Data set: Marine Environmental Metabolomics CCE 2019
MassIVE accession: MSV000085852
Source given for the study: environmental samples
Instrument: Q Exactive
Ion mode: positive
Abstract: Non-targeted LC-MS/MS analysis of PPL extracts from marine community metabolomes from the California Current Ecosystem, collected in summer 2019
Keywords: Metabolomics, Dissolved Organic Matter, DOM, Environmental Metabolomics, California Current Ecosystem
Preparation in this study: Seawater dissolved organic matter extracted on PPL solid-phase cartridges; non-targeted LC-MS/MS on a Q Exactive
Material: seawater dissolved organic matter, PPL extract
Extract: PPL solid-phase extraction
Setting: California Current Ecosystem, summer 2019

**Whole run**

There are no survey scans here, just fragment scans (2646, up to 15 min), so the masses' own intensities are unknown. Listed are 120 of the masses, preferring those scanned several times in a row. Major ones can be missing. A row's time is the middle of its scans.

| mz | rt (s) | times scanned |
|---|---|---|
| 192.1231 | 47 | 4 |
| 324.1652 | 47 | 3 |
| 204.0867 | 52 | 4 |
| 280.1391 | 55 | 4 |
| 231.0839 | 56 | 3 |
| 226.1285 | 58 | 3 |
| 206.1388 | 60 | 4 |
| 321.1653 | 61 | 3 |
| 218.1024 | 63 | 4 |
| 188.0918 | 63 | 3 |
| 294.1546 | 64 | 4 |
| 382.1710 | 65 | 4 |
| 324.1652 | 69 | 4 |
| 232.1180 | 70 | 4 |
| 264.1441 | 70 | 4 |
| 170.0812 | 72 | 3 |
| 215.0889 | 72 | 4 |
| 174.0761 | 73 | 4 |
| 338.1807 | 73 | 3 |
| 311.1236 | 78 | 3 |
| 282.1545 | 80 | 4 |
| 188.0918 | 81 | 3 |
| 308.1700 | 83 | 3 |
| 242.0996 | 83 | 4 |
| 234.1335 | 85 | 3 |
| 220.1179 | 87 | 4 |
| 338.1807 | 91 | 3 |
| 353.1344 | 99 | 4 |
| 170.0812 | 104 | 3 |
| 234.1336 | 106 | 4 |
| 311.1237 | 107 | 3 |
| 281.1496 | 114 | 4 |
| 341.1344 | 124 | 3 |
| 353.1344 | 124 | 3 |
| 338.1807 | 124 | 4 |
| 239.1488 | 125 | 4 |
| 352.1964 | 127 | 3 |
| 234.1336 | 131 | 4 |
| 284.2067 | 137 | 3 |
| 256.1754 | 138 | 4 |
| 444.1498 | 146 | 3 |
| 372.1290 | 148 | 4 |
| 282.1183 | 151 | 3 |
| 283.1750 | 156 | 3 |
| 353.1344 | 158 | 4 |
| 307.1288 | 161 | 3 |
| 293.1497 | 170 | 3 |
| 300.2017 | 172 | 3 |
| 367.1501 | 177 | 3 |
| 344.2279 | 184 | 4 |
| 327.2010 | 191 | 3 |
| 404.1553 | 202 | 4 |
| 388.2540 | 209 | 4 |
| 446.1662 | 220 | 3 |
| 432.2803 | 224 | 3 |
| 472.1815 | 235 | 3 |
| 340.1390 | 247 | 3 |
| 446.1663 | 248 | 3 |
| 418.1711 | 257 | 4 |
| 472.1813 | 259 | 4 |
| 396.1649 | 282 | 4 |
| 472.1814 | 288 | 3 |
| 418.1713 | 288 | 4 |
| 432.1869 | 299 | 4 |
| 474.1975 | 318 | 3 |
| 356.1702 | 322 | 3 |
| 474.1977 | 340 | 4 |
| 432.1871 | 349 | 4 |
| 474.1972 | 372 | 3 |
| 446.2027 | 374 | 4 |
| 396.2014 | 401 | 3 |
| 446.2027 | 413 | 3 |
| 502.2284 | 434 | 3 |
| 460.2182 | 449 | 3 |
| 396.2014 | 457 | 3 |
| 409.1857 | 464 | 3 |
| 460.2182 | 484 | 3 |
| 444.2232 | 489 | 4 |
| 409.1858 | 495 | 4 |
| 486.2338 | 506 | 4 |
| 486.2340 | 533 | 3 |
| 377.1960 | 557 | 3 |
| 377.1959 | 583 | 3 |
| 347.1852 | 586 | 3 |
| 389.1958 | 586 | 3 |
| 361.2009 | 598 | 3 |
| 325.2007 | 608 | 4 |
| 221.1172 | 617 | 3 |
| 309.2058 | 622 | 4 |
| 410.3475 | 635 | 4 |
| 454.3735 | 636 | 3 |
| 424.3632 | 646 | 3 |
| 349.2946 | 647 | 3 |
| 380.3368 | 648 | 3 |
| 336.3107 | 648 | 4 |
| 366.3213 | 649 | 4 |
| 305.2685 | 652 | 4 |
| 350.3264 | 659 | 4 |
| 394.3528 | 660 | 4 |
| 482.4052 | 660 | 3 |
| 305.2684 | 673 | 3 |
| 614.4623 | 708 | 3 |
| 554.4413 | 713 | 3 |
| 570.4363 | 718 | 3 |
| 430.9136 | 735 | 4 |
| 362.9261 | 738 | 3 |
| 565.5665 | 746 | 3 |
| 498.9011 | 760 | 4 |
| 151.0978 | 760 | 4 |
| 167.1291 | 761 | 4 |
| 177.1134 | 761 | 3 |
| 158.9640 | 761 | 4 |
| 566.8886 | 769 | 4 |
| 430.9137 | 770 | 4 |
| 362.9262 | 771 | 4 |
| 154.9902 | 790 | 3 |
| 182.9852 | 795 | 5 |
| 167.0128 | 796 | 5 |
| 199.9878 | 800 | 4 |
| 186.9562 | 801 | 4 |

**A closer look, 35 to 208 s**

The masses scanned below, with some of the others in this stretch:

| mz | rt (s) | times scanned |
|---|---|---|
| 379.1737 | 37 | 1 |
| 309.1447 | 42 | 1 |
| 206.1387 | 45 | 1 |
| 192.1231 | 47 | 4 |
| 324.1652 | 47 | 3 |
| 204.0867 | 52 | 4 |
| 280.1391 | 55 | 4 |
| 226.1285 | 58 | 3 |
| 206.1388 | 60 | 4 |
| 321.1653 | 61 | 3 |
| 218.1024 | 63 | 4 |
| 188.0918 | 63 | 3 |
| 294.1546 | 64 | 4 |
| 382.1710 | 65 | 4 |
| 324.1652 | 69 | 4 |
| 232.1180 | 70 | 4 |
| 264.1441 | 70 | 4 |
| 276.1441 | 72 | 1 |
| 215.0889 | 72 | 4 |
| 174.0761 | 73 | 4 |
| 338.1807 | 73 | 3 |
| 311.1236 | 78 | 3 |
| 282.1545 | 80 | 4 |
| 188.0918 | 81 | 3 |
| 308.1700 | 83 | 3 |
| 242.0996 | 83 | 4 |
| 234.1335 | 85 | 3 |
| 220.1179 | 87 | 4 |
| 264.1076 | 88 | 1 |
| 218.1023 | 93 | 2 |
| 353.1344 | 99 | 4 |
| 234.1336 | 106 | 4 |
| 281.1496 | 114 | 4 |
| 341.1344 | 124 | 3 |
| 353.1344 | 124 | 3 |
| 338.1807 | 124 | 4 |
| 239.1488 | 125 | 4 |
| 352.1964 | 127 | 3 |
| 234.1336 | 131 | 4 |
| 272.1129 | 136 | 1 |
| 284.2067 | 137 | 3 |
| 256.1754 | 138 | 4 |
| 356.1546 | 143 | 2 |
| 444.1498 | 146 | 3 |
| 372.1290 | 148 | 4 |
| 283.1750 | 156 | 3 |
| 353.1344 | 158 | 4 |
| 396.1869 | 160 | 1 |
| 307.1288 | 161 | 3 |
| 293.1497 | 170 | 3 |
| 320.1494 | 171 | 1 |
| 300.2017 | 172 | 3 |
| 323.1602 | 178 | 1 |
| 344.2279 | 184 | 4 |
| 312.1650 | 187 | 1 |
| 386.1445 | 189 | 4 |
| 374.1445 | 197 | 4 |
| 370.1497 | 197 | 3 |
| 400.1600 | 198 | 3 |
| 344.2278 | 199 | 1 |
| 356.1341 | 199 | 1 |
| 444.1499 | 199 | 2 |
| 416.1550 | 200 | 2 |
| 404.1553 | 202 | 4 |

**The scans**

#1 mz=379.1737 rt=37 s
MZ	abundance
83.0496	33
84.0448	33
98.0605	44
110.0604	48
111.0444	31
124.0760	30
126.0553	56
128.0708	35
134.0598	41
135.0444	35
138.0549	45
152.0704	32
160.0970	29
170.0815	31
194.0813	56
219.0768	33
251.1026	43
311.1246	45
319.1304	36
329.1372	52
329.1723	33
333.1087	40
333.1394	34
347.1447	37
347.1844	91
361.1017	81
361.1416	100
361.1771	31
Low-mass fragments fit 170.0815 C8H12NO3+, 160.0970 C7H14NO3+, 138.0549 C7H8NO2+, 128.0708 C6H10NO2+, 126.0553 C6H8NO2+, 124.0760 C7H10NO+, 111.0444 C6H7O2+, 110.0604 C6H8NO+, 98.0605 C5H8NO+, 84.0448 C4H6NO+, 83.0496 C5H7O+. Commonly read as 84.0448 (glutamate or glutamine fragment), though other structures fit. No formula scored well. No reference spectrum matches.

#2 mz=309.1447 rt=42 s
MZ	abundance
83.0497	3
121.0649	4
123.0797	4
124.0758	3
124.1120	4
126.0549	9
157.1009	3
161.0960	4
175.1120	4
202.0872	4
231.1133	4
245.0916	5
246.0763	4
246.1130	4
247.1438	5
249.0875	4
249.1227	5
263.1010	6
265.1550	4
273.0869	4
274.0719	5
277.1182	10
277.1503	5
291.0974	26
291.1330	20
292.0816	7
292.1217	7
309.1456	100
The ion is C15H21N2O5+. A better scan would help confirm this.

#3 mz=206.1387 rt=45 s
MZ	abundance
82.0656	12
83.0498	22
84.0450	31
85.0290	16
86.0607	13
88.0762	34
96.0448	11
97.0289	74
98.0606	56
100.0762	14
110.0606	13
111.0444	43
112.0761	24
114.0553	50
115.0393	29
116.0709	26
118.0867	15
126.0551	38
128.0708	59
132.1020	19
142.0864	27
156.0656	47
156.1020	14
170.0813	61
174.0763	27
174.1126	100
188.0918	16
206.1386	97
Tentatively 4-(dimethylamino)-2-methoxy-6-methyloxane-3,5-diol, COC1OC(C)C(O)C(N(C)C)C1O or a related isomer (C9H19NO4, [M+H]+).
Peaks:
  206.1386 C9H20NO4+ precursor
  174.1126 C8H16NO3+
  156.1020 C8H14NO2+
  142.0864 C7H12NO2+
  132.1020 C6H14NO2+
  128.0708 C6H10NO2+
  126.0551 C6H8NO2+
  118.0867 C5H12NO2+
  116.0709 C5H10NO2+
  112.0761 C6H10NO+
  111.0444 C6H7O2+
  110.0606 C6H8NO+
  100.0762 C5H10NO+
  98.0606 C5H8NO+
  97.0289 C5H5O2+
  96.0448 C5H6NO+
  88.0762 C4H10NO+
  86.0607 C4H8NO+
  85.0290 C4H5O2+
  84.0450 C4H6NO+
  83.0498 C5H7O+
  82.0656 C5H8N+
Candidates for C9H19NO4 [M+H]+, with the chance of each:
  4-(dimethylamino)-2-methoxy-6-methyloxane-3,5-diol, COC1OC(C)C(O)C(N(C)C)C1O (18%)
  other (82%)

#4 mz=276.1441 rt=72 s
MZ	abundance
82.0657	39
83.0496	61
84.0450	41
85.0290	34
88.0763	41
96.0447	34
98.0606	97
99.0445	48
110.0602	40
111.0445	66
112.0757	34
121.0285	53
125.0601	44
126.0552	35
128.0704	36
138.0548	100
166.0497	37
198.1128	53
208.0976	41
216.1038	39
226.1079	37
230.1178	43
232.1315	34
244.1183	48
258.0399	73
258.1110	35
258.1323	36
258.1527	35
The ion is C12H22NO6+.
Peaks:
  258.1110 C12H18O6+•
  244.1183 C11H18NO5+
  226.1079 C11H16NO4+
  208.0976 C11H14NO3+
  198.1128 C10H16NO3+
  138.0548 C7H8NO2+
  128.0704 C6H10NO2+
  126.0552 C6H8NO2+
  125.0601 C7H9O2+
  121.0285 C7H5O2+
  112.0757 C6H10NO+
  111.0445 C6H7O2+
  110.0602 C6H8NO+
  99.0445 C5H7O2+
  98.0606 C5H8NO+
  96.0447 C5H6NO+
  88.0763 C4H10NO+
  85.0290 C4H5O2+
  84.0450 C4H6NO+
  83.0496 C5H7O+
  82.0657 C5H8N+

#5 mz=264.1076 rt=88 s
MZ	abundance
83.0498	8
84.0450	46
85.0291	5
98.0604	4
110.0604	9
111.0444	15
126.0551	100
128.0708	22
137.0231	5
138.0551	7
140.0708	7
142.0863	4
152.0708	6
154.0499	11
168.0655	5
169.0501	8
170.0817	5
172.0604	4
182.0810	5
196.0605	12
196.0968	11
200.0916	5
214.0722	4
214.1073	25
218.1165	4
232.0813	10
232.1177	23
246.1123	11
Likely formula C10H17NO7 ([M+H]+, ion C10H18NO7+).
Peaks:
  232.0813 C9H14NO6+
  214.0722 C9H12NO5+
  200.0916 C9H14NO4+
  196.0605 C9H10NO4+
  182.0810 C9H12NO3+
  172.0604 C7H10NO4+
  170.0817 C8H12NO3+
  169.0501 C8H9O4+
  168.0655 C8H10NO3+
  154.0499 C7H8NO3+
  152.0708 C8H10NO2+
  142.0863 C7H12NO2+
  140.0708 C7H10NO2+
  138.0551 C7H8NO2+
  137.0231 C7H5O3+
  128.0708 C6H10NO2+
  126.0551 C6H8NO2+
  111.0444 C6H7O2+
  110.0604 C6H8NO+
  98.0604 C5H8NO+
  85.0291 C4H5O2+
  84.0450 C4H6NO+
  83.0498 C5H7O+

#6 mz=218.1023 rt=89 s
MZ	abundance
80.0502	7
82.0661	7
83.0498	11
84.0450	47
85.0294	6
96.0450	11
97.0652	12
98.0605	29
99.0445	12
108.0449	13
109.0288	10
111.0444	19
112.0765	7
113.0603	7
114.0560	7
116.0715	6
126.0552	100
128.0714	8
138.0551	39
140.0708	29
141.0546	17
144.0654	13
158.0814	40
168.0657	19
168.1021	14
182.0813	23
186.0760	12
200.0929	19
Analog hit: N-Acetyl-D-Mannosamine | CC(=O)NC(C=O)C(O)C(O)C(O)CO | [M+H-H2O]+ | delta +14.0157 | +CH2. Ion formula C9H16NO5+. The link is tentative.
Peaks:
  200.0929 C9H14NO4+
  186.0760 C8H12NO4+
  182.0813 C9H12NO3+
  168.0657 C8H10NO3+
  158.0814 C7H12NO3+
  144.0654 C6H10NO3+
  141.0546 C7H9O3+
  140.0708 C7H10NO2+
  138.0551 C7H8NO2+
  128.0714 C6H10NO2+
  126.0552 C6H8NO2+
  116.0715 C5H10NO2+
  114.0560 C5H8NO2+
  113.0603 C6H9O2+
  112.0765 C6H10NO+
  111.0444 C6H7O2+
  109.0288 C6H5O2+
  108.0449 C6H6NO+
  99.0445 C5H7O2+
  98.0605 C5H8NO+
  97.0652 C6H9O+
  96.0450 C5H6NO+
  84.0450 C4H6NO+
  83.0498 C5H7O+
  82.0661 C5H8N+
  80.0502 C5H6N+

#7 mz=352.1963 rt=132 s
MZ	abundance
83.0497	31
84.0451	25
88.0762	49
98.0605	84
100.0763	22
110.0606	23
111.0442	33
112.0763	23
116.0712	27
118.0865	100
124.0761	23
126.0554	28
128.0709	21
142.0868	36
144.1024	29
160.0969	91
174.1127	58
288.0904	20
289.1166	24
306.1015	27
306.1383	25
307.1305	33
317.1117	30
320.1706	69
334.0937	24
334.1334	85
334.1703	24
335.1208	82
Likely formula C15H29NO8 ([M+H]+, ion C15H30NO8+).
Peaks:
  320.1706 C14H26NO7+
  174.1127 C8H16NO3+
  160.0969 C7H14NO3+
  144.1024 C7H14NO2+
  142.0868 C7H12NO2+
  128.0709 C6H10NO2+
  126.0554 C6H8NO2+
  124.0761 C7H10NO+
  118.0865 C5H12NO2+
  116.0712 C5H10NO2+
  112.0763 C6H10NO+
  111.0442 C6H7O2+
  110.0606 C6H8NO+
  100.0763 C5H10NO+
  98.0605 C5H8NO+
  88.0762 C4H10NO+
  84.0451 C4H6NO+
  83.0497 C5H7O+

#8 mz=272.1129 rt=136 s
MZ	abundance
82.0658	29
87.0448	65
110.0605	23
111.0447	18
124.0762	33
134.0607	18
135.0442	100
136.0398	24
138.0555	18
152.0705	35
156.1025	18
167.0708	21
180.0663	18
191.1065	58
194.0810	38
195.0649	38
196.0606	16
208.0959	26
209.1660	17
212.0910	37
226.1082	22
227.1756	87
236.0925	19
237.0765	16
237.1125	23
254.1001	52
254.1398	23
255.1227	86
The ion is C12H18NO6+.
Peaks:
  237.0765 C12H13O5+
  236.0925 C12H14NO4+
  226.1082 C11H16NO4+
  196.0606 C9H10NO4+
  195.0649 C10H11O4+
  194.0810 C10H12NO3+
  180.0663 C9H10NO3+
  167.0708 C9H11O3+
  156.1025 C8H14NO2+
  152.0705 C8H10NO2+
  138.0555 C7H8NO2+
  136.0398 C7H6NO2+
  135.0442 C8H7O2+
  134.0607 C8H8NO+
  124.0762 C7H10NO+
  111.0447 C6H7O2+
  110.0605 C6H8NO+
  87.0448 C4H7O2+
  82.0658 C5H8N+

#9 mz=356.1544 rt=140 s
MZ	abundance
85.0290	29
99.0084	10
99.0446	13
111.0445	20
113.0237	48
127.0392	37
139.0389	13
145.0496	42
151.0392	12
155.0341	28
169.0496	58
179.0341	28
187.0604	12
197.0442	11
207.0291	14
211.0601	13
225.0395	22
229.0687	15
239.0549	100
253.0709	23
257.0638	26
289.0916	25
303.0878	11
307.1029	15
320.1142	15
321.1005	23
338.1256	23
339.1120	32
Likely formula C13H22O10 ([M+NH4]+, ion C13H26NO10+).
Peaks:
  307.1029 C12H19O9+
  253.0709 C12H13O6+
  239.0549 C11H11O6+
  225.0395 C10H9O6+
  211.0601 C10H11O5+
  187.0604 C8H11O5+
  179.0341 C9H7O4+
  169.0496 C8H9O4+
  155.0341 C7H7O4+
  151.0392 C8H7O3+
  145.0496 C6H9O4+
  139.0389 C7H7O3+
  127.0392 C6H7O3+
  113.0237 C5H5O3+
  111.0445 C6H7O2+
  99.0446 C5H7O2+
  99.0084 C4H3O3+
  85.0290 C4H5O2+

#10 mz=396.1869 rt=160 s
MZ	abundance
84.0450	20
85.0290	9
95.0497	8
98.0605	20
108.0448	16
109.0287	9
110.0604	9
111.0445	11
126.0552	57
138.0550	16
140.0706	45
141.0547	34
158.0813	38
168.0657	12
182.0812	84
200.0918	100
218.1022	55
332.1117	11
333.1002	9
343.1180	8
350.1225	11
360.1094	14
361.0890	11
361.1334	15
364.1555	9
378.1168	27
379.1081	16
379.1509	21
Likely formula C16H29NO10 ([M+H]+, ion C16H30NO10+). Likely class: Organooxygen compounds.
Peaks:
  350.1225 C14H22O10+•
  332.1117 C14H20O9+•
  218.1022 C9H16NO5+
  200.0918 C9H14NO4+
  182.0812 C9H12NO3+
  168.0657 C8H10NO3+
  158.0813 C7H12NO3+
  141.0547 C7H9O3+
  140.0706 C7H10NO2+
  138.0550 C7H8NO2+
  126.0552 C6H8NO2+
  111.0445 C6H7O2+
  110.0604 C6H8NO+
  109.0287 C6H5O2+
  108.0448 C6H6NO+
  98.0605 C5H8NO+
  95.0497 C6H7O+
  85.0290 C4H5O2+
  84.0450 C4H6NO+

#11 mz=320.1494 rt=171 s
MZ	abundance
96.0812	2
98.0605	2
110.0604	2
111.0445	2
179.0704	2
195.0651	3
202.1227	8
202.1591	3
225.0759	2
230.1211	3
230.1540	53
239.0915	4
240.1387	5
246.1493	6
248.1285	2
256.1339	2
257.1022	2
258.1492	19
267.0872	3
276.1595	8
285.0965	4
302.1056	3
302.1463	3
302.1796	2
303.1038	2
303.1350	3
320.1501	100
Likely formula C17H21NO5 ([M+H]+, ion C17H22NO5+).
Peaks:
  320.1501 C17H22NO5+ precursor
  276.1595 C16H22NO3+
  258.1492 C16H20NO2+
  256.1339 C16H18NO2+
  246.1493 C15H20NO2+
  240.1387 C16H18NO+
  239.0915 C12H15O5+
  230.1540 C15H20NO+
  202.1591 C14H20N+
  202.1227 C13H16NO+
  195.0651 C10H11O4+
  96.0812 C6H10N+

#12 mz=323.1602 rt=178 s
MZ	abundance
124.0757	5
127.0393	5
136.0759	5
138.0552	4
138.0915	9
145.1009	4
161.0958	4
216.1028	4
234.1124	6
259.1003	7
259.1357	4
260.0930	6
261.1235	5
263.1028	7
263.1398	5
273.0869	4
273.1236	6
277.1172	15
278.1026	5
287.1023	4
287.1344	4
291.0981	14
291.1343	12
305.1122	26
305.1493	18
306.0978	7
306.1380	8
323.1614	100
Tentative composition C16H23N2O5+.
Peaks:
  323.1614 C16H23N2O5+ precursor
  291.1343 C15H19N2O4+
  278.1026 C14H16NO5+
  273.1236 C15H17N2O3+
  263.1398 C14H19N2O3+
  263.1028 C13H15N2O4+
  261.1235 C14H17N2O3+
  260.0930 C14H14NO4+
  234.1124 C13H16NO3+
  216.1028 C13H14NO2+
  161.0958 C11H13O+
  145.1009 C11H13+
  138.0915 C8H12NO+
  138.0552 C7H8NO2+
  136.0759 C8H10NO+
  127.0393 C6H7O3+
  124.0757 C7H10NO+

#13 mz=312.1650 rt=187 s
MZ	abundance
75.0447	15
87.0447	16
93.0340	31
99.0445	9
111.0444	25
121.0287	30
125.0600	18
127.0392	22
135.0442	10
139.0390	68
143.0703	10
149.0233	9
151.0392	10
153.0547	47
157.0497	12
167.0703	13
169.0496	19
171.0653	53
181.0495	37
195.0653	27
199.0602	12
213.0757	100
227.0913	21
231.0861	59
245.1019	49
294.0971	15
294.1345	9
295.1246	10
Likely formula C12H22O8 ([M+NH4]+, ion C12H26NO8+).
Peaks:
  245.1019 C11H17O6+
  231.0861 C10H15O6+
  227.0913 C11H15O5+
  213.0757 C10H13O5+
  199.0602 C9H11O5+
  195.0653 C10H11O4+
  181.0495 C9H9O4+
  171.0653 C8H11O4+
  169.0496 C8H9O4+
  167.0703 C9H11O3+
  157.0497 C7H9O4+
  153.0547 C8H9O3+
  151.0392 C8H7O3+
  149.0233 C8H5O3+
  143.0703 C7H11O3+
  139.0390 C7H7O3+
  135.0442 C8H7O2+
  127.0392 C6H7O3+
  125.0600 C7H9O2+
  121.0287 C7H5O2+
  111.0444 C6H7O2+
  99.0445 C5H7O2+
  93.0340 C6H5O+
  87.0447 C4H7O2+
  75.0447 C3H7O2+

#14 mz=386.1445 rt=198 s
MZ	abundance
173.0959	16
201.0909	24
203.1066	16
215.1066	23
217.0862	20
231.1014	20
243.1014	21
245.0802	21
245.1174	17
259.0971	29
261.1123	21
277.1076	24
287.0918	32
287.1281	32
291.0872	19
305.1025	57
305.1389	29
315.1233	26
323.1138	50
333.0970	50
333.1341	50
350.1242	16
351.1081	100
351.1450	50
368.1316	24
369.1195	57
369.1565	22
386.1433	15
The ion is C17H24NO9+.
Peaks:
  386.1433 C17H24NO9+ precursor
  369.1195 C17H21O9+
  351.1081 C17H19O8+
  350.1242 C17H20NO7+
  333.0970 C17H17O7+
  323.1138 C16H19O7+
  305.1025 C16H17O6+
  291.0872 C15H15O6+
  287.0918 C16H15O5+
  277.1076 C15H17O5+
  261.1123 C15H17O4+
  259.0971 C15H15O4+
  245.1174 C15H17O3+
  243.1014 C15H15O3+
  231.1014 C14H15O3+
  217.0862 C13H13O3+
  215.1066 C14H15O2+
  203.1066 C13H15O2+
  201.0909 C13H13O2+
  173.0959 C12H13O+

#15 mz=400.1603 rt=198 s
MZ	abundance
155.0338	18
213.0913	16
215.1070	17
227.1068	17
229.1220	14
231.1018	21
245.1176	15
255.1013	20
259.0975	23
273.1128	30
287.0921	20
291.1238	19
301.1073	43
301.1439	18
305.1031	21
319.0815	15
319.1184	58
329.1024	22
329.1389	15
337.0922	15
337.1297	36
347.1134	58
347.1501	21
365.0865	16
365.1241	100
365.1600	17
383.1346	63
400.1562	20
The ion is C18H26NO9+.
Peaks:
  383.1346 C18H23O9+
  365.1241 C18H21O8+
  347.1134 C18H19O7+
  337.1297 C17H21O7+
  337.0922 C16H17O8+
  329.1024 C18H17O6+
  319.1184 C17H19O6+
  319.0815 C16H15O7+
  305.1031 C16H17O6+
  301.1073 C17H17O5+
  291.1238 C16H19O5+
  287.0921 C16H15O5+
  273.1128 C16H17O4+
  259.0975 C15H15O4+
  255.1013 C16H15O3+
  245.1176 C15H17O3+
  231.1018 C14H15O3+
  229.1220 C15H17O2+
  227.1068 C15H15O2+
  215.1070 C14H15O2+
  213.0913 C14H13O2+
  155.0338 C7H7O4+

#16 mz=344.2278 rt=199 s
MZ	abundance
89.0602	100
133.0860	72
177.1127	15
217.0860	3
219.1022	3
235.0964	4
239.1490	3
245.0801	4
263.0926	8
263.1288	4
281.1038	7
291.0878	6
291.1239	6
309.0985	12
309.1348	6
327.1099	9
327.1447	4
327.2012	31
heptaethylene glycol, OCCOCCOCCOCCOCCOCCOCCO or a close isomer (C14H30O8, [M+NH4]+).
Peaks:
  327.2012 C14H31O8+
  177.1127 C8H17O4+
  133.0860 C6H13O3+
  89.0602 C4H9O2+
Candidates for C14H30O8 [M+NH4]+, with the chance of each:
  heptaethylene glycol, OCCOCCOCCOCCOCCOCCOCCO (15%)
  other (85%)

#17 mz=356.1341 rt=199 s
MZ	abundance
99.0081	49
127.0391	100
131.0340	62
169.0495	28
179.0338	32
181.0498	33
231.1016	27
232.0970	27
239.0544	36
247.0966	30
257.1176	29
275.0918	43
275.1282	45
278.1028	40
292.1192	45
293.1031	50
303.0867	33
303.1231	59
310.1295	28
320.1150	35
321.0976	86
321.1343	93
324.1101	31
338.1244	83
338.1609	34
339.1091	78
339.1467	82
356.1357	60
The ion is C16H22NO8+.
Peaks:
  356.1357 C16H22NO8+ precursor
  339.1091 C16H19O8+
  338.1244 C16H20NO7+
  321.0976 C16H17O7+
  320.1150 C16H18NO6+
  310.1295 C15H20NO6+
  303.0867 C16H15O6+
  293.1031 C15H17O6+
  292.1192 C15H18NO5+
  278.1028 C14H16NO5+
  275.0918 C15H15O5+
  247.0966 C14H15O4+
  232.0970 C13H14NO3+
  231.1016 C14H15O3+
  181.0498 C9H9O4+
  179.0338 C9H7O4+
  169.0495 C8H9O4+
  131.0340 C5H7O4+
  127.0391 C6H7O3+
  99.0081 C4H3O3+

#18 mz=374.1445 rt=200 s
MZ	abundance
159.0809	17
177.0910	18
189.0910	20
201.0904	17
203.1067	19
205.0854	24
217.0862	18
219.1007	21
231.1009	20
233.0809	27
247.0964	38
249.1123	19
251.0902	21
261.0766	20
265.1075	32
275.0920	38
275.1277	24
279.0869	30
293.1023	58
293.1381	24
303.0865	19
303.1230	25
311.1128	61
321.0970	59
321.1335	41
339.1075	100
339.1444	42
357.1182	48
Likely formula C16H20O9 ([M+NH4]+, ion C16H24NO9+).
Peaks:
  357.1182 C16H21O9+
  339.1075 C16H19O8+
  321.0970 C16H17O7+
  311.1128 C15H19O7+
  303.0865 C16H15O6+
  293.1023 C15H17O6+
  279.0869 C14H15O6+
  275.0920 C15H15O5+
  265.1075 C14H17O5+
  261.0766 C14H13O5+
  249.1123 C14H17O4+
  247.0964 C14H15O4+
  233.0809 C13H13O4+
  217.0862 C13H13O3+
  203.1067 C13H15O2+
  189.0910 C12H13O2+
  177.0910 C11H13O2+
  159.0809 C11H11O+

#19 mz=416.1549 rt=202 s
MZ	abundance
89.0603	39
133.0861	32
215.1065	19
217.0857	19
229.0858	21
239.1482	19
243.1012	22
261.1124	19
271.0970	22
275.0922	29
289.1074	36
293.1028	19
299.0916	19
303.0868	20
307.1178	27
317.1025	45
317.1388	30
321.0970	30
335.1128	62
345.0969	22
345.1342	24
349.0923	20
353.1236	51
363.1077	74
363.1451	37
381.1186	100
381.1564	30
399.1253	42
Likely formula C18H22O10 ([M+NH4]+, ion C18H26NO10+).
Peaks:
  381.1186 C18H21O9+
  363.1077 C18H19O8+
  353.1236 C17H21O8+
  349.0923 C17H17O8+
  345.0969 C18H17O7+
  335.1128 C17H19O7+
  321.0970 C16H17O7+
  317.1025 C17H17O6+
  307.1178 C16H19O6+
  303.0868 C16H15O6+
  299.0916 C17H15O5+
  293.1028 C15H17O6+
  289.1074 C16H17O5+
  275.0922 C15H15O5+
  271.0970 C16H15O4+
  261.1124 C15H17O4+
  217.0857 C13H13O3+
  215.1065 C14H15O2+
  133.0861 C6H13O3+
  89.0603 C4H9O2+

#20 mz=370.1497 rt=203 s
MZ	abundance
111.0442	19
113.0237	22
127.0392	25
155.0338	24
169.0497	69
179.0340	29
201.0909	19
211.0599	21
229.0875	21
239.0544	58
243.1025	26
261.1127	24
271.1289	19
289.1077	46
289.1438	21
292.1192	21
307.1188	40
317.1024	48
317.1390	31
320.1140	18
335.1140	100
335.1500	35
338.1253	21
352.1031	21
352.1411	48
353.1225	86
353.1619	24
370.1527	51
The ion is C17H24NO8+.
Peaks:
  370.1527 C17H24NO8+ precursor
  352.1411 C17H22NO7+
  338.1253 C16H20NO7+
  335.1140 C17H19O7+
  320.1140 C16H18NO6+
  317.1024 C17H17O6+
  307.1188 C16H19O6+
  292.1192 C15H18NO5+
  289.1077 C16H17O5+
  261.1127 C15H17O4+
  243.1025 C15H15O3+
  229.0875 C14H13O3+
  211.0599 C10H11O5+
  201.0909 C13H13O2+
  179.0340 C9H7O4+
  169.0497 C8H9O4+
  155.0338 C7H7O4+
  127.0392 C6H7O3+
  113.0237 C5H5O3+
  111.0442 C6H7O2+

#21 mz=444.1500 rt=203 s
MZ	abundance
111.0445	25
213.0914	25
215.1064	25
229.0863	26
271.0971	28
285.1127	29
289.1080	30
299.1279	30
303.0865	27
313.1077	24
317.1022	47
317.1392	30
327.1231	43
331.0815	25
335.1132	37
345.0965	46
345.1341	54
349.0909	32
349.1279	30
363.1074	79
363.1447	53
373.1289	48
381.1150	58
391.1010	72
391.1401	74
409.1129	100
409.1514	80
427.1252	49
Likely formula C19H22O11 ([M+NH4]+, ion C19H26NO11+).
Peaks:
  427.1252 C19H23O11+
  409.1129 C19H21O10+
  363.1074 C18H19O8+
  335.1132 C17H19O7+
  331.0815 C17H15O7+
  317.1392 C18H21O5+
  317.1022 C17H17O6+
  313.1077 C18H17O5+
  303.0865 C16H15O6+
  299.1279 C18H19O4+
  289.1080 C16H17O5+
  285.1127 C17H17O4+
  271.0971 C16H15O4+
  229.0863 C14H13O3+
  215.1064 C14H15O2+
  213.0914 C14H13O2+
  111.0445 C6H7O2+

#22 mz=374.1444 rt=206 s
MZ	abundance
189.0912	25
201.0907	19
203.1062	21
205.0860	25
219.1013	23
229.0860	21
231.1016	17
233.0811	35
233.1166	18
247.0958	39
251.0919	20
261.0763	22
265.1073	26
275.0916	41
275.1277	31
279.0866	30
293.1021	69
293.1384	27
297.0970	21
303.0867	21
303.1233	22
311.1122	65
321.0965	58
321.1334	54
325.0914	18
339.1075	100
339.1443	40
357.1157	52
Likely formula C16H20O9 ([M+NH4]+, ion C16H24NO9+).
Peaks:
  339.1075 C16H19O8+
  303.0867 C16H15O6+
  297.0970 C14H17O7+
  293.1021 C15H17O6+
  279.0866 C14H15O6+
  275.0916 C15H15O5+
  265.1073 C14H17O5+
  261.0763 C14H13O5+
  251.0919 C13H15O5+
  233.0811 C13H13O4+
  231.1016 C14H15O3+
  229.0860 C14H13O3+
  219.1013 C13H15O3+
  205.0860 C12H13O3+
  201.0907 C13H13O2+
  189.0912 C12H13O2+

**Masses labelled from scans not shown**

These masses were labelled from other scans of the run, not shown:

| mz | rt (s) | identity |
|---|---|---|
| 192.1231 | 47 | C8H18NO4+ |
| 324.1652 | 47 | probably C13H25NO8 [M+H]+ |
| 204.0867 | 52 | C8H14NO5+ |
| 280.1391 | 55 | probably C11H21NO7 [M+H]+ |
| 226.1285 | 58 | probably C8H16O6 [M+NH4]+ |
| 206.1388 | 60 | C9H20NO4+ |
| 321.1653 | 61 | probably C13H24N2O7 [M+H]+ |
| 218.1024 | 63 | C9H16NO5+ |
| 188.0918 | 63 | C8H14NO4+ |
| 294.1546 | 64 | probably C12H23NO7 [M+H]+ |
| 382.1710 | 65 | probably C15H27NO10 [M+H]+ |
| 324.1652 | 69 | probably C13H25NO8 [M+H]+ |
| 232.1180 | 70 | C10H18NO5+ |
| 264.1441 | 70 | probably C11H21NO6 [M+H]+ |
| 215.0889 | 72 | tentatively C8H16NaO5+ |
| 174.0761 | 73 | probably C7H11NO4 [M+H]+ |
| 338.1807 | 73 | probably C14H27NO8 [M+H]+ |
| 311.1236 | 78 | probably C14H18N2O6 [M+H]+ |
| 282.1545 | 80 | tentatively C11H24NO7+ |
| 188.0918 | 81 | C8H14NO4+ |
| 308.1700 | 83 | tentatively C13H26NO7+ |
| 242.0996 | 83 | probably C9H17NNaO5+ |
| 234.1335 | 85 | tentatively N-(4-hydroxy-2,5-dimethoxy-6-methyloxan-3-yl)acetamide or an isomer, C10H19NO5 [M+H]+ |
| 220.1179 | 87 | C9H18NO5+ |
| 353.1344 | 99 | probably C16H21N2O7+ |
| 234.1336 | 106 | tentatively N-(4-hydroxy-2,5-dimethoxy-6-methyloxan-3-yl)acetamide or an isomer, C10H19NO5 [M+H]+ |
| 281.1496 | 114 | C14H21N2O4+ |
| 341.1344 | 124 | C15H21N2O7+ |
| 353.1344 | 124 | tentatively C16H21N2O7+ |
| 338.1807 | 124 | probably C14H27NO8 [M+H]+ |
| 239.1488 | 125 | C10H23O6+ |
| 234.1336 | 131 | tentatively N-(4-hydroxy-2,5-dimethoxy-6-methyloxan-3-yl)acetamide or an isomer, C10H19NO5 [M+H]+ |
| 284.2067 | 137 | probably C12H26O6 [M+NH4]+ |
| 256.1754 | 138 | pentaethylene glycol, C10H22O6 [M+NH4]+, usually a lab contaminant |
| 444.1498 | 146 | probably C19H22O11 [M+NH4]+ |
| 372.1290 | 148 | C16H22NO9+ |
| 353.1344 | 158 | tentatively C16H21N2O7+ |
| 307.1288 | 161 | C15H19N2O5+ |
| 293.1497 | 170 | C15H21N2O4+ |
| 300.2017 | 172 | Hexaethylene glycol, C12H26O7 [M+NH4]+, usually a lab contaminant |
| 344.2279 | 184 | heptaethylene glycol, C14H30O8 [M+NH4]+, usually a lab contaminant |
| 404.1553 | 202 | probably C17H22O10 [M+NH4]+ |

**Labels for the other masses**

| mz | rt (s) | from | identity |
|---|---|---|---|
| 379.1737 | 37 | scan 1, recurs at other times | no label (perhaps background, or a peak's tail) |
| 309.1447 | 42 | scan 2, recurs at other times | probably C15H21N2O5+ (perhaps background, or a peak's tail) |
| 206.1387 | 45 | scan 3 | tentatively 4-(dimethylamino)-2-methoxy-6-methyloxane-3,5-diol or an isomer, C9H19NO4 [M+H]+ |
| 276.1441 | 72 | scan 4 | C12H22NO6+ |
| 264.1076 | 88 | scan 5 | probably C10H17NO7 [M+H]+ |
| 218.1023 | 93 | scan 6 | C9H16NO5+ |
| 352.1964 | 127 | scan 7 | probably C15H29NO8 [M+H]+ |
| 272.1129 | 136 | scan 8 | C12H18NO6+ |
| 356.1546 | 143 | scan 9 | probably C13H22O10 [M+NH4]+ |
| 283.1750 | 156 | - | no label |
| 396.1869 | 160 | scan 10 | probably C16H29NO10 [M+H]+ |
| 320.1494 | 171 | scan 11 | probably C17H21NO5 [M+H]+ |
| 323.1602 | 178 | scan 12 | tentatively C16H23N2O5+ |
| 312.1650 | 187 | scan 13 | probably C12H22O8 [M+NH4]+ |
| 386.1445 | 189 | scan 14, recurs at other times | C17H24NO9+ (perhaps background, or a peak's tail) |
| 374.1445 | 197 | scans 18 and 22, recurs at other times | probably C16H20O9 [M+NH4]+ (perhaps background, or a peak's tail) |
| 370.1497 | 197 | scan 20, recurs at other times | C17H24NO8+ (perhaps background, or a peak's tail) |
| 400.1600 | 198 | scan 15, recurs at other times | C18H26NO9+ (perhaps background, or a peak's tail) |
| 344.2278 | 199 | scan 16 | heptaethylene glycol or an isomer, C14H30O8 [M+NH4]+, usually a lab contaminant |
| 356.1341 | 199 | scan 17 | C16H22NO8+ |
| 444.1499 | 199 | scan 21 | probably C19H22O11 [M+NH4]+ |
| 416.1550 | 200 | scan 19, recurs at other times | probably C18H22O10 [M+NH4]+ (perhaps background, or a peak's tail) |